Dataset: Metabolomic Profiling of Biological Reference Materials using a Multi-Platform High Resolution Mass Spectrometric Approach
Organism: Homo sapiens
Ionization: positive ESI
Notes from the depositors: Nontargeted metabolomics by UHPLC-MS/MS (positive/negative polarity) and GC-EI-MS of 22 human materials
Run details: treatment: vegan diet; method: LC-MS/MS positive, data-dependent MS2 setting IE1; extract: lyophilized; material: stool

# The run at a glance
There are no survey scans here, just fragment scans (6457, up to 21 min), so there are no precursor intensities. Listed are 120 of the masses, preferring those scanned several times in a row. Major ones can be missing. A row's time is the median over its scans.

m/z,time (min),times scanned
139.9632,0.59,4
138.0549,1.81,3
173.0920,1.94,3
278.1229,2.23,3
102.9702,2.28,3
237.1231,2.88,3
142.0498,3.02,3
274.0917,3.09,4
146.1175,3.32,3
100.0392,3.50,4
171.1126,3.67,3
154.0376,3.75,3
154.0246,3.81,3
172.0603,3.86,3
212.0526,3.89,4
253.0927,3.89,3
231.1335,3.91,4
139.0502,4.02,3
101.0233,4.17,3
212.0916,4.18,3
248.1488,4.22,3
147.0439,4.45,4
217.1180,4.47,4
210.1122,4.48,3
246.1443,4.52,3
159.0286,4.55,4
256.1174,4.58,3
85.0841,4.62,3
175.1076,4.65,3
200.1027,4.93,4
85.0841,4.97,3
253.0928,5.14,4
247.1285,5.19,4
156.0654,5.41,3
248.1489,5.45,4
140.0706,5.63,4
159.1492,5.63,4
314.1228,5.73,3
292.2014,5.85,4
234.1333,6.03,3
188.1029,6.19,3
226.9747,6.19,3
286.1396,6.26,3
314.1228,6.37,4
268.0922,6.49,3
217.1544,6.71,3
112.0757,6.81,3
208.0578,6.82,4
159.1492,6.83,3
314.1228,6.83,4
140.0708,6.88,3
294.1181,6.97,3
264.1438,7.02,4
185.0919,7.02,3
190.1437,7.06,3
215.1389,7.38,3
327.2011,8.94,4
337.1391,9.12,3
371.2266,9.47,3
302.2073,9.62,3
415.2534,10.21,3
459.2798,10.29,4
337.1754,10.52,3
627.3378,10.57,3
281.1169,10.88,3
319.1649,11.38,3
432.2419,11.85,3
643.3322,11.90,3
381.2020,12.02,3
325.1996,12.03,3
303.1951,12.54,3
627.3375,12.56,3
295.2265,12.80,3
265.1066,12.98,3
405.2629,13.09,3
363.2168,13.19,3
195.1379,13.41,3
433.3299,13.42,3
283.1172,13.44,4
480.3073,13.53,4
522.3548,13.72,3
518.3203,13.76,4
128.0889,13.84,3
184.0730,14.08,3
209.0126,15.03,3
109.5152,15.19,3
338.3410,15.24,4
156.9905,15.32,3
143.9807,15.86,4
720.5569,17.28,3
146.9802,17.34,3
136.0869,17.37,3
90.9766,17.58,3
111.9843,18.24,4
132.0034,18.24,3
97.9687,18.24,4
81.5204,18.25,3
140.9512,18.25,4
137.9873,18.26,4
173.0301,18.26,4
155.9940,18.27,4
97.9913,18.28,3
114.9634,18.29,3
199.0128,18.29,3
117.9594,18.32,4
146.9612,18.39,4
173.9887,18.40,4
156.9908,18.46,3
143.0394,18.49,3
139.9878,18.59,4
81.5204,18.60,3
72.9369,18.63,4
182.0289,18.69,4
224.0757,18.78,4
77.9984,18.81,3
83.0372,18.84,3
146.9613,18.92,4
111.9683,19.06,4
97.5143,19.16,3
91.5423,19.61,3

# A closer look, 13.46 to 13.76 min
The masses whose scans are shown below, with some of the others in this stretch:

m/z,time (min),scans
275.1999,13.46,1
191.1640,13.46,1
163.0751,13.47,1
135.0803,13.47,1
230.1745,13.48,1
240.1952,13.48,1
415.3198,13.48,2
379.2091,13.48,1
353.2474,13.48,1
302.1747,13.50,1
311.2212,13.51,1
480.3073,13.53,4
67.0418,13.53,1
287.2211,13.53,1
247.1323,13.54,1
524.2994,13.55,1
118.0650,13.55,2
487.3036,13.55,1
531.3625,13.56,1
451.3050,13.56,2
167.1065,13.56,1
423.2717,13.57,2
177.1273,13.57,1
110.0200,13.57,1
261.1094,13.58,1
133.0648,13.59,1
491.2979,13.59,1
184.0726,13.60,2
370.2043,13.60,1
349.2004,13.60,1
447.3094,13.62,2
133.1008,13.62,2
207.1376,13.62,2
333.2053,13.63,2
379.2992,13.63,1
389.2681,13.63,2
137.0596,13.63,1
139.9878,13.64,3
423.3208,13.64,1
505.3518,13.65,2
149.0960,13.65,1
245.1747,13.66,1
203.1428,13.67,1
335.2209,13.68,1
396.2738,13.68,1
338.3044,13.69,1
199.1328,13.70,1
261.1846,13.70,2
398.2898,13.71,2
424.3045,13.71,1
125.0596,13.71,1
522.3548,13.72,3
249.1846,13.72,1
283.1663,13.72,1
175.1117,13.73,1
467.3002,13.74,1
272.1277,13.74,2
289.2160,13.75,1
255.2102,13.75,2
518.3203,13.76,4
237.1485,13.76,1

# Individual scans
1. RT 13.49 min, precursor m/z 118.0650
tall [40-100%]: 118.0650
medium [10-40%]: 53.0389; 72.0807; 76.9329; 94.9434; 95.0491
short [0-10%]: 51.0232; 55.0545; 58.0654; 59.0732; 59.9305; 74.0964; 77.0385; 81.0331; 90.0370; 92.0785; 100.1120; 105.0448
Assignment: Composition C8H8N+; not identified further.

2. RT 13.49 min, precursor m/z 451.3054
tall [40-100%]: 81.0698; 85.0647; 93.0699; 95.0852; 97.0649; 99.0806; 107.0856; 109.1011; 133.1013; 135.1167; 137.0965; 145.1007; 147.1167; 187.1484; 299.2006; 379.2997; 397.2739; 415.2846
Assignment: Best ion formula, uncertain: C26H43O6+. Confidence 0.78.
Peak assignments: m/z 81.0698 C6H9+; m/z 85.0647 C5H9O+; m/z 93.0699 C7H9+; m/z 95.0852 C7H11+; m/z 97.0649 C6H9O+; m/z 99.0806 C6H11O+; m/z 107.0856 C8H11+; m/z 109.1011 C8H13+; m/z 133.1013 C10H13+; m/z 135.1167 C10H15+; m/z 137.0965 C9H13O+; m/z 145.1007 C11H13+; m/z 147.1167 C11H15+; m/z 187.1484 C14H19+; m/z 397.2739 C26H37O3+ (loss of 3 H2O); m/z 415.2846 C26H39O4+ (loss of 2 H2O)

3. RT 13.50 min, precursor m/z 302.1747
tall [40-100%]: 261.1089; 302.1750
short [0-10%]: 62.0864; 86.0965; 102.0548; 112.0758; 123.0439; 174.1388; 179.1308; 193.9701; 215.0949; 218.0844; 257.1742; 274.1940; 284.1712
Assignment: Best ion formula, uncertain: C18H24NO3+.

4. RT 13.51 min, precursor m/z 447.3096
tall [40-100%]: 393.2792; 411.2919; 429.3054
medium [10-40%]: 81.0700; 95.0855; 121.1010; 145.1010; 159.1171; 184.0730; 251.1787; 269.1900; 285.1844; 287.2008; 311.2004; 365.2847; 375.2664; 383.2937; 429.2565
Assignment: Composition C27H43O5+; not identified further. Confidence 0.99. Class: Steroids and steroid derivatives.
Peak assignments: m/z 81.0700 C6H9+; m/z 95.0855 C7H11+; m/z 121.1010 C9H13+; m/z 145.1010 C11H13+; m/z 159.1171 C12H15+; m/z 269.1900 C19H25O+ (loss of C8H18O4); m/z 285.1844 C19H25O2+ (loss of C8H18O3); m/z 287.2008 C19H27O2+ (loss of C8H16O3); m/z 365.2847 C26H37O+; m/z 383.2937 C26H39O2+ (loss of CH2O2 + H2O); m/z 393.2792 C27H37O2+ (loss of 3 H2O)

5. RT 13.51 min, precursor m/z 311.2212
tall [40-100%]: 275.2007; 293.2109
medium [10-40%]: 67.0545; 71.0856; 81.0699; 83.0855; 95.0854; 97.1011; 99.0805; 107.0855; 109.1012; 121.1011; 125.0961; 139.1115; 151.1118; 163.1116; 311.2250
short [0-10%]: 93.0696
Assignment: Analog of FA 18:2;O; mass difference +13.9793, +O -H2. So [M+H]+ of C18H30O4. The link is tentative.
Peak assignments: m/z 81.0699 C6H9+; m/z 83.0855 C6H11+; m/z 93.0696 C7H9+; m/z 95.0854 C7H11+; m/z 97.1011 C7H13+; m/z 99.0805 C6H11O+; m/z 107.0855 C8H11+; m/z 109.1012 C8H13+; m/z 121.1011 C9H13+ (loss of C9H18O4); m/z 139.1115 C9H15O+ (loss of C9H16O3); m/z 151.1118 C10H15O+ (loss of C8H16O3); m/z 163.1116 C11H15O+ (loss of C7H16O3); m/z 275.2007 C18H27O2+ (loss of 2 H2O); m/z 293.2109 C18H29O3+ (loss of H2O); m/z 311.2250 C18H31O4+ precursor

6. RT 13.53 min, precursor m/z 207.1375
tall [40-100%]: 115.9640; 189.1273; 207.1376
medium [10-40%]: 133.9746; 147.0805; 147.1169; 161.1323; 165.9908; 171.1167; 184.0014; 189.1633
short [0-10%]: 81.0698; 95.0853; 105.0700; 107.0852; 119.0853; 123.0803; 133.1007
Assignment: Composition C13H19O2+; not identified further.

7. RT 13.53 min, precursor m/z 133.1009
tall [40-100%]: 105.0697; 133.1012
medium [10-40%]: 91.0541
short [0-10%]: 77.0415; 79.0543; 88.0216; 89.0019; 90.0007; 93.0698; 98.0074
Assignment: Composition C10H13+; not identified further. Confidence 1.00.
Peak assignments: m/z 91.0541 C7H7+ (loss of C3H6); m/z 93.0698 C7H9+ (loss of C3H4); m/z 105.0697 C8H9+ (loss of C2H4); m/z 133.1012 C10H13+ precursor

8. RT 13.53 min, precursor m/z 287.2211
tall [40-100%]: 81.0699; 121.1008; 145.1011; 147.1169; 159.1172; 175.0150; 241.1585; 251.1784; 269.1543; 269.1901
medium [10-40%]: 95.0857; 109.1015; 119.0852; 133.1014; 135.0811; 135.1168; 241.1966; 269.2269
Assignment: Best ion formula, uncertain: C16H31O4+.

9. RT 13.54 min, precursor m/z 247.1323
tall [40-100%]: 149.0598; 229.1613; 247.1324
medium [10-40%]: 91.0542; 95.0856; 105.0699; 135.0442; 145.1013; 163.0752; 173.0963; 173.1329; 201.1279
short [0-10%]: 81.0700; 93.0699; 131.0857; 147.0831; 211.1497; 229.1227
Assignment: Composition C15H19O3+; not identified further. Confidence 1.00.
Peak assignments: m/z 81.0700 C6H9+ (loss of C9H10O3); m/z 91.0542 C7H7+ (loss of C8H12O3); m/z 93.0699 C7H9+ (loss of C8H10O3); m/z 95.0856 C7H11+ (loss of C8H8O3); m/z 105.0699 C8H9+ (loss of C7H10O3); m/z 131.0857 C10H11+ (loss of C5H8O3); m/z 135.0442 C8H7O2+ (loss of C7H12O); m/z 145.1013 C11H13+ (loss of C4H6O3); m/z 149.0598 C9H9O2+ (loss of C6H10O); m/z 163.0752 C10H11O2+ (loss of C5H8O); m/z 173.0963 C12H13O+ (loss of C3H6O2); m/z 173.1329 C13H17+ (loss of C2H2O3); m/z 201.1279 C14H17O+ (loss of CH2O2); m/z 229.1227 C15H17O2+ (loss of H2O); m/z 247.1324 C15H19O3+ precursor

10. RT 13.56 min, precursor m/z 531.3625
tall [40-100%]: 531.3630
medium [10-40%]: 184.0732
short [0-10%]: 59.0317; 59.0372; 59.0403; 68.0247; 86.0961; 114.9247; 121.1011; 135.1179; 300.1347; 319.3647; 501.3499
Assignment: Low-mass fragments fit 121.1011 C9H13+, 86.0961 C5H12N+, 68.0247 C2H2N3+.

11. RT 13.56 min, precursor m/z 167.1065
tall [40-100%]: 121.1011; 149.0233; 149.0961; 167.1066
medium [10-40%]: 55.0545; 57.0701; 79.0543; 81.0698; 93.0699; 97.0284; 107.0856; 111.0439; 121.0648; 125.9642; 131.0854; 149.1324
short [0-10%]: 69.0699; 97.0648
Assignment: Composition C10H15O2+; not identified further. Confidence 0.98.
Peak assignments: m/z 55.0545 C4H7+ (loss of C6H8O2); m/z 57.0701 C4H9+ (loss of C6H6O2); m/z 69.0699 C5H9+ (loss of C5H6O2); m/z 79.0543 C6H7+ (loss of C4H8O2); m/z 81.0698 C6H9+ (loss of C4H6O2); m/z 93.0699 C7H9+ (loss of C3H6O2); m/z 97.0284 C5H5O2+ (loss of C5H10); m/z 97.0648 C6H9O+ (loss of C4H6O); m/z 107.0856 C8H11+ (loss of C2H4O2); m/z 111.0439 C6H7O2+ (loss of C4H8); m/z 121.0648 C8H9O+ (loss of C2H6O); m/z 121.1011 C9H13+ (loss of CH2O2); m/z 131.0854 C10H11+ (loss of 2 H2O); m/z 149.0961 C10H13O+ (loss of H2O); m/z 167.1066 C10H15O2+ precursor

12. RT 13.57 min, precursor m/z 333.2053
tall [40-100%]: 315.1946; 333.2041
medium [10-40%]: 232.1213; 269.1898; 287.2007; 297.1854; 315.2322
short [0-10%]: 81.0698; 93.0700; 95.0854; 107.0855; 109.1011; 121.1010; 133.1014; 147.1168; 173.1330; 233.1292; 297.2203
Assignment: Composition C20H29O4+; not identified further. Confidence 0.99.
Peak assignments: m/z 81.0698 C6H9+; m/z 93.0700 C7H9+; m/z 95.0854 C7H11+; m/z 107.0855 C8H11+; m/z 109.1011 C8H13+; m/z 121.1010 C9H13+; m/z 133.1014 C10H13+; m/z 147.1168 C11H15+ (loss of C9H14O4); m/z 173.1330 C13H17+ (loss of C7H12O4); m/z 269.1898 C19H25O+ (loss of CH2O2 + H2O); m/z 287.2007 C19H27O2+ (loss of CH2O2); m/z 297.1854 C20H25O2+ (loss of 2 H2O); m/z 315.1946 C20H27O3+ (loss of H2O); m/z 333.2041 C20H29O4+ precursor

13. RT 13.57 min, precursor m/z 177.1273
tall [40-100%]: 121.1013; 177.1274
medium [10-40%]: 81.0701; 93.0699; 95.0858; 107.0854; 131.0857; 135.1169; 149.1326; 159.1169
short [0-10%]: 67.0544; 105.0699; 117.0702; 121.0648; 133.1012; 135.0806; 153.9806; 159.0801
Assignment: Composition C12H17O+; not identified further. Confidence 1.00.
Peak assignments: m/z 67.0544 C5H7+ (loss of C7H10O); m/z 81.0701 C6H9+ (loss of C6H8O); m/z 93.0699 C7H9+ (loss of C5H8O); m/z 95.0858 C7H11+ (loss of C5H6O); m/z 105.0699 C8H9+ (loss of C4H8O); m/z 107.0854 C8H11+ (loss of C4H6O); m/z 117.0702 C9H9+ (loss of C3H8O); m/z 121.0648 C8H9O+ (loss of C4H8); m/z 121.1013 C9H13+ (loss of C3H4O); m/z 131.0857 C10H11+ (loss of C2H6O); m/z 133.1012 C10H13+ (loss of C2H4O); m/z 135.0806 C9H11O+ (loss of C3H6); m/z 135.1169 C10H15+ (loss of C2H2O); m/z 149.1326 C11H17+ (loss of CO); m/z 159.1169 C12H15+ (loss of H2O); m/z 177.1274 C12H17O+ precursor

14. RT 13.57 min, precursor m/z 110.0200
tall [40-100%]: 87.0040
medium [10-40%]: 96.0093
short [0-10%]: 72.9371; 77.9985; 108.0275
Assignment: Likely inorganic or metal-containing ion. Confidence 0.92.

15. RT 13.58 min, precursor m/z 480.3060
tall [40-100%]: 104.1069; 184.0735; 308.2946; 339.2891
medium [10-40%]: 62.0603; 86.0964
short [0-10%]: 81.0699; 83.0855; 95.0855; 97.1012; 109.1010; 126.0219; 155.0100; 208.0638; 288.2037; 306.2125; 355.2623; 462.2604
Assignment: Composition C23H47NO7P+; not identified further. Confidence 1.00. Class: Glycerophospholipids.
Peak assignments: m/z 62.0603 C2H8NO+; m/z 83.0855 C6H11+; m/z 86.0964 C5H12N+; m/z 95.0855 C7H11+; m/z 104.1069 C5H14NO+; m/z 109.1010 C8H13+; m/z 155.0100 C3H8O5P+; m/z 184.0735 C5H15NO4P+; m/z 308.2946 C20H38NO+ (loss of C3H9O6P); m/z 339.2891 C21H39O3+ (loss of C2H8NO4P)

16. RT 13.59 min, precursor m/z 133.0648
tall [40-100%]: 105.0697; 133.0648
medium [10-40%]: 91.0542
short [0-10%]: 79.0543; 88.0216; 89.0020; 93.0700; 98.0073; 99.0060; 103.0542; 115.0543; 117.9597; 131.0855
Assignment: Composition C9H9O+; not identified further. May be an in-source fragment. Confidence 1.00.
Peak assignments: m/z 91.0542 C7H7+ (loss of C2H2O); m/z 103.0542 C8H7+ (loss of CH2O); m/z 105.0697 C8H9+ (loss of CO); m/z 133.0648 C9H9O+ precursor

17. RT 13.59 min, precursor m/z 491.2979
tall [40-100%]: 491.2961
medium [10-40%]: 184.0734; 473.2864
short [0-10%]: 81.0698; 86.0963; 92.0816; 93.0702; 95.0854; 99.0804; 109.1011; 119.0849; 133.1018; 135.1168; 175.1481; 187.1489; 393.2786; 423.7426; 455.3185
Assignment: Low-mass fragments fit 135.1168 C10H15+, 109.1011 C8H13+, 99.0804 C6H11O+, 95.0854 C7H11+, 93.0702 C7H9+, 86.0963 C5H12N+, 81.0698 C6H9+.

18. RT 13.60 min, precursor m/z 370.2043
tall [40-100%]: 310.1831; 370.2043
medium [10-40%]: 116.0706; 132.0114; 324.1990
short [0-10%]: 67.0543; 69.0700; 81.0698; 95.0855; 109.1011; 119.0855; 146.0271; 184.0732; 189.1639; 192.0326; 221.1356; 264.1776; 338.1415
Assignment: Likely formula C19H31NO4S ([M+H]+, ion C19H32NO4S+). Confidence 0.87. Class: Carboxylic acids and derivatives.
Peak assignments: m/z 67.0543 C5H7+; m/z 69.0700 C5H9+; m/z 81.0698 C6H9+; m/z 95.0855 C7H11+; m/z 109.1011 C8H13+; m/z 116.0706 C5H10NO2+; m/z 119.0855 C9H11+; m/z 132.0114 C4H6NO2S+; m/z 146.0271 C5H8NO2S+; m/z 189.1639 C14H21+ (loss of C5H11NO4S); m/z 192.0326 C6H10NO4S+ (loss of C13H22); m/z 264.1776 C16H26NS+ (loss of C3H6O4); m/z 310.1831 C17H28NO2S+ (loss of C2H4O2); m/z 324.1990 C18H30NO2S+ (loss of CH2O2); m/z 370.2043 C19H32NO4S+ precursor

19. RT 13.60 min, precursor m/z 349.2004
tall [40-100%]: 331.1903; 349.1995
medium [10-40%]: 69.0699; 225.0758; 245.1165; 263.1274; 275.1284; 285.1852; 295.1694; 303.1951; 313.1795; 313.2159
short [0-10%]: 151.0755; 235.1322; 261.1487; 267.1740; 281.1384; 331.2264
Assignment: Composition C20H29O5+; not identified further. Confidence 0.99.
Peak assignments: m/z 69.0699 C5H9+; m/z 151.0755 C9H11O2+ (loss of C11H18O3); m/z 225.0758 C11H13O5+ (loss of C9H16); m/z 235.1322 C14H19O3+ (loss of C6H10O2); m/z 245.1165 C15H17O3+ (loss of C5H12O2); m/z 261.1487 C16H21O3+ (loss of C4H8O2); m/z 263.1274 C15H19O4+ (loss of C5H10O); m/z 267.1740 C19H23O+; m/z 275.1284 C16H19O4+ (loss of C4H10O); m/z 281.1384 C15H21O5+ (loss of C5H8); m/z 285.1852 C19H25O2+ (loss of CH2O2 + H2O); m/z 295.1694 C20H23O2+ (loss of 3 H2O); m/z 303.1951 C19H27O3+ (loss of CH2O2); m/z 313.1795 C20H25O3+ (loss of 2 H2O); m/z 331.1903 C20H27O4+ (loss of H2O); m/z 349.1995 C20H29O5+ precursor

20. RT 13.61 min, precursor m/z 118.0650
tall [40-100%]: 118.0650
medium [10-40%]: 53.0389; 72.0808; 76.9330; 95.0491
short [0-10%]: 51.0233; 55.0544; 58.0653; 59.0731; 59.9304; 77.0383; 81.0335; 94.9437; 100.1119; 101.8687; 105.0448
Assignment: Composition C8H8N+; not identified further.

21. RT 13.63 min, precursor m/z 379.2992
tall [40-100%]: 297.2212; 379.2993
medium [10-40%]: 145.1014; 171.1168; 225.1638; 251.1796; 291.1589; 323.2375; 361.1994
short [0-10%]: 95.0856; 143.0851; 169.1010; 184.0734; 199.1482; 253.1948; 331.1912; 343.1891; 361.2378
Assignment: Composition C27H39O+; not identified further. Confidence 1.00. Class: Steroids and steroid derivatives.
Peak assignments: m/z 95.0856 C7H11+; m/z 143.0851 C11H11+; m/z 145.1014 C11H13+; m/z 169.1010 C13H13+; m/z 171.1168 C13H15+; m/z 199.1482 C15H19+ (loss of C12H20O); m/z 225.1638 C17H21+ (loss of C10H18O); m/z 251.1796 C19H23+ (loss of C8H16O); m/z 253.1948 C19H25+ (loss of C8H14O); m/z 297.2212 C21H29O+ (loss of C6H10); m/z 323.2375 C23H31O+ (loss of C4H8); m/z 379.2993 C27H39O+ precursor

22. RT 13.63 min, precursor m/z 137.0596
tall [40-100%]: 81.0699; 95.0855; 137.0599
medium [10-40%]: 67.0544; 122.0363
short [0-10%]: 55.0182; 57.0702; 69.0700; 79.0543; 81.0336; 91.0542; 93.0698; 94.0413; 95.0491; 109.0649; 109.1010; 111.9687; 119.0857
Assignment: Composition C8H9O2+; not identified further. Confidence 1.00.
Peak assignments: m/z 55.0182 C3H3O+ (loss of C5H6O); m/z 67.0544 C5H7+ (loss of C3H2O2); m/z 79.0543 C6H7+ (loss of C2H2O2); m/z 81.0336 C5H5O+ (loss of C3H4O); m/z 81.0699 C6H9+ (loss of C2O2); m/z 91.0542 C7H7+ (loss of CH2O2); m/z 93.0698 C7H9+ (loss of CO2); m/z 95.0491 C6H7O+ (loss of C2H2O); m/z 109.0649 C7H9O+ (loss of CO); m/z 122.0363 C7H6O2+•; m/z 137.0599 C8H9O2+ precursor

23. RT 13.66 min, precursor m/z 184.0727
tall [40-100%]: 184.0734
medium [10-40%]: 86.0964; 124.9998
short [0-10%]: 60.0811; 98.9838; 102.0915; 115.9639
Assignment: Composition C5H15NO4P+; not identified further. May be an in-source fragment. Confidence 1.00.
Peak assignments: m/z 60.0811 C3H10N+ (loss of C2H5O4P); m/z 86.0964 C5H12N+ (loss of H3PO4); m/z 102.0915 C5H12NO+ (loss of H3O3P); m/z 124.9998 C2H6O4P+ (loss of C3H9N); m/z 184.0734 C5H15NO4P+ precursor

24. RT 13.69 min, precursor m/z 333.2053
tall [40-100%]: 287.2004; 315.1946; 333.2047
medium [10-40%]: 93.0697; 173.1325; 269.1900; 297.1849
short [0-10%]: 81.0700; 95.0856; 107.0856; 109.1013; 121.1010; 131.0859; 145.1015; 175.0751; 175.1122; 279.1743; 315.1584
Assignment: Likely formula C20H28O4 ([M+H]+, ion C20H29O4+). Confidence 0.88.
Peak assignments: m/z 81.0700 C6H9+; m/z 93.0697 C7H9+; m/z 95.0856 C7H11+; m/z 107.0856 C8H11+; m/z 109.1013 C8H13+; m/z 121.1010 C9H13+; m/z 131.0859 C10H11+; m/z 145.1015 C11H13+ (loss of C9H16O4); m/z 173.1325 C13H17+ (loss of C7H12O4); m/z 175.0751 C11H11O2+ (loss of C9H18O2); m/z 175.1122 C12H15O+ (loss of C8H14O3); m/z 269.1900 C19H25O+ (loss of CH2O2 + H2O); m/z 279.1743 C20H23O+ (loss of 3 H2O); m/z 287.2004 C19H27O2+ (loss of CH2O2); m/z 297.1849 C20H25O2+ (loss of 2 H2O); m/z 315.1946 C20H27O3+ (loss of H2O); m/z 333.2047 C20H29O4+ precursor

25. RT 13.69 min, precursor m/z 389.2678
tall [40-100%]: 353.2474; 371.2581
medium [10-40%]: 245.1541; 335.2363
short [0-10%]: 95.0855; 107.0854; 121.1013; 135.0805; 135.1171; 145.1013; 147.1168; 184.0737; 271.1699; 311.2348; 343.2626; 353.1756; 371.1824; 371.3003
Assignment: Composition C24H37O4+; not identified further. Confidence 1.00. Class: Steroids and steroid derivatives.
Ranked candidates: 9(11),(5beta)-Cholenic acid-3alpha-ol-12-one, CC(CCC(=O)O)C1CCC2C3CCC4CC(O)CCC4(C)C3=CC(=O)C12C as [M+H]+: 0.06; 3beta,7alpha,12alpha-Trihydroxychol-5-en-24-oic Acid, CC(CCC(=O)O)C1CCC2C3C(O)C=C4CC(O)CCC4(C)C3CC(O)C12C as [M+H-H2O]+: 0.05; something else: 0.89
Peak assignments: m/z 95.0855 C7H11+; m/z 107.0854 C8H11+; m/z 121.1013 C9H13+; m/z 135.0805 C9H11O+; m/z 135.1171 C10H15+; m/z 145.1013 C11H13+; m/z 147.1168 C11H15+; m/z 245.1541 C16H21O2+ (loss of C8H16O2); m/z 271.1699 C18H23O2+ (loss of C6H14O2); m/z 335.2363 C24H31O+ (loss of 3 H2O); m/z 343.2626 C23H35O2+ (loss of CH2O2); m/z 353.2474 C24H33O2+ (loss of 2 H2O); m/z 371.2581 C24H35O3+ (loss of H2O)

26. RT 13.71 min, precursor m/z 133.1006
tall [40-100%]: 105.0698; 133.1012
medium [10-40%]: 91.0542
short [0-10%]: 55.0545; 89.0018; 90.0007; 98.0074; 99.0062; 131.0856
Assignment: Composition C10H13+; not identified further. Confidence 1.00.
Peak assignments: m/z 91.0542 C7H7+ (loss of C3H6); m/z 105.0698 C8H9+ (loss of C2H4); m/z 133.1012 C10H13+ precursor

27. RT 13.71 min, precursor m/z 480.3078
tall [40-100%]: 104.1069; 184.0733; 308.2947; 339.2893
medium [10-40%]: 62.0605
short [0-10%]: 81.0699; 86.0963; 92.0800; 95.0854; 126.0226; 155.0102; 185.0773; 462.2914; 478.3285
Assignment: Composition C23H47NO7P+; not identified further. Confidence 1.00. Class: Glycerophospholipids.
Peak assignments: m/z 62.0605 C2H8NO+; m/z 81.0699 C6H9+; m/z 86.0963 C5H12N+; m/z 95.0854 C7H11+; m/z 104.1069 C5H14NO+; m/z 155.0102 C3H8O5P+; m/z 184.0733 C5H15NO4P+; m/z 308.2947 C20H38NO+ (loss of C3H9O6P); m/z 339.2893 C21H39O3+ (loss of C2H8NO4P)

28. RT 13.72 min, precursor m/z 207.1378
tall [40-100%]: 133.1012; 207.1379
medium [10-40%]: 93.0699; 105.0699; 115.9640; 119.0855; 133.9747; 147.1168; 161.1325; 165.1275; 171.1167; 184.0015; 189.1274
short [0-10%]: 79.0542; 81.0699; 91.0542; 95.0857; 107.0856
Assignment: Composition C13H19O2+; not identified further. Confidence 1.00.
Peak assignments: m/z 79.0542 C6H7+ (loss of C7H12O2); m/z 81.0699 C6H9+ (loss of C7H10O2); m/z 91.0542 C7H7+ (loss of C6H12O2); m/z 93.0699 C7H9+ (loss of C6H10O2); m/z 95.0857 C7H11+ (loss of C6H8O2); m/z 105.0699 C8H9+ (loss of C5H10O2); m/z 107.0856 C8H11+ (loss of C5H8O2); m/z 119.0855 C9H11+ (loss of C4H8O2); m/z 133.1012 C10H13+ (loss of C3H6O2); m/z 147.1168 C11H15+ (loss of C2H4O2); m/z 161.1325 C12H17+ (loss of CH2O2); m/z 165.1275 C11H17O+ (loss of C2H2O); m/z 171.1167 C13H15+ (loss of 2 H2O); m/z 189.1274 C13H17O+ (loss of H2O); m/z 207.1379 C13H19O2+ precursor

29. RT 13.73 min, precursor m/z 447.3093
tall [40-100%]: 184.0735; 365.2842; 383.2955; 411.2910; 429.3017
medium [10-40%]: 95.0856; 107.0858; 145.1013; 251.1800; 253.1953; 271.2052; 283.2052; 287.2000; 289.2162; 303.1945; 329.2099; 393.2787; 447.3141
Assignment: Mass differences fit 3 H2O to 393.2787. Low-mass fragments fit 145.1013 C11H13+, 107.0858 C8H11+, 95.0856 C7H11+.

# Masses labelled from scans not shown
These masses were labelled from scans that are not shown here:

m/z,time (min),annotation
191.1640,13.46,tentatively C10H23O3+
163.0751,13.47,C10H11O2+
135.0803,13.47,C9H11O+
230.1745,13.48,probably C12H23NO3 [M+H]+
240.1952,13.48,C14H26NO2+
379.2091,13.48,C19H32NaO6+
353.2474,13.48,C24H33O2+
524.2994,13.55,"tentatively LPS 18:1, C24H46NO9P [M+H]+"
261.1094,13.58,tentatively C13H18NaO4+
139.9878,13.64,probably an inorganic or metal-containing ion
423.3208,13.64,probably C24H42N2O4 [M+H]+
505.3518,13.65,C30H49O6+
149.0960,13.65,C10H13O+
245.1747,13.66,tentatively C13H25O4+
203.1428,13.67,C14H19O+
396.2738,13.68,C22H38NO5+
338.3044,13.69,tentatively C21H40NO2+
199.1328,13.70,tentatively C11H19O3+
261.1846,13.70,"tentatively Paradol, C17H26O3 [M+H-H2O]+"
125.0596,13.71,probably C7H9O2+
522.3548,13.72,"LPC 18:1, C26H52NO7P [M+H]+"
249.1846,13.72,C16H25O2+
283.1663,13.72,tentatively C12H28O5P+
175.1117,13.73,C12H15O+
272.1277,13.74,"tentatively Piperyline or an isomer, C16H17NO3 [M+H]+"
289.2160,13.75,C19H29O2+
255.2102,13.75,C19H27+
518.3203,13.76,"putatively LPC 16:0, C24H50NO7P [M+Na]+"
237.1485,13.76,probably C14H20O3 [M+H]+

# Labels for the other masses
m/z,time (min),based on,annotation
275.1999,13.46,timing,probably [M+H-2H2O]+ of the molecule that gives 311.2212 (C18H30O4)
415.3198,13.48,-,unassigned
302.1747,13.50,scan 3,tentatively C18H24NO3+
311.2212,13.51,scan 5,probably C18H30O4 [M+H]+
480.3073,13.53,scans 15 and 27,C23H47NO7P+
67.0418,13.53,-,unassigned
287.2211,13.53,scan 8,tentatively C16H31O4+
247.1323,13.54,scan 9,C15H19O3+
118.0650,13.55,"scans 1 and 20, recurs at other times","probably C8H8N+ (perhaps background, or a peak's tail)"
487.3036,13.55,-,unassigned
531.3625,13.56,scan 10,unassigned
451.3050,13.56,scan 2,tentatively C26H43O6+
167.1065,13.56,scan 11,C10H15O2+
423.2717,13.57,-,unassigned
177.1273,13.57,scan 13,C12H17O+
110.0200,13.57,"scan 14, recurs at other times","probably an inorganic or metal-containing ion (perhaps background, or a peak's tail)"
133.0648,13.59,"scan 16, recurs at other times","C9H9O+ (perhaps background, or a peak's tail)"
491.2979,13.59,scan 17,unassigned
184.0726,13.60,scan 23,C5H15NO4P+
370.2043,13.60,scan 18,probably C19H31NO4S [M+H]+
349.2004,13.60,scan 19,C20H29O5+
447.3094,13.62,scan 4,C27H43O5+
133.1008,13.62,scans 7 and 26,C10H13+
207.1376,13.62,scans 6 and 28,probably C13H19O2+
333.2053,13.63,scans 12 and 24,probably C20H28O4 [M+H]+
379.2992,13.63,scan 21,C27H39O+
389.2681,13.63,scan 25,C24H37O4+
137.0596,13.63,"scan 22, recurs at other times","C8H9O2+ (perhaps background, or a peak's tail)"
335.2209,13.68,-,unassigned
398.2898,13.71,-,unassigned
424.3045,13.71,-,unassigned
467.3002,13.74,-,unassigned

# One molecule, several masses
- At 13.51 min, 2 masses probably come from one molecule, C18H30O4: 311.2212 [M+H]+ and 275.1999 [M+H-2H2O]+.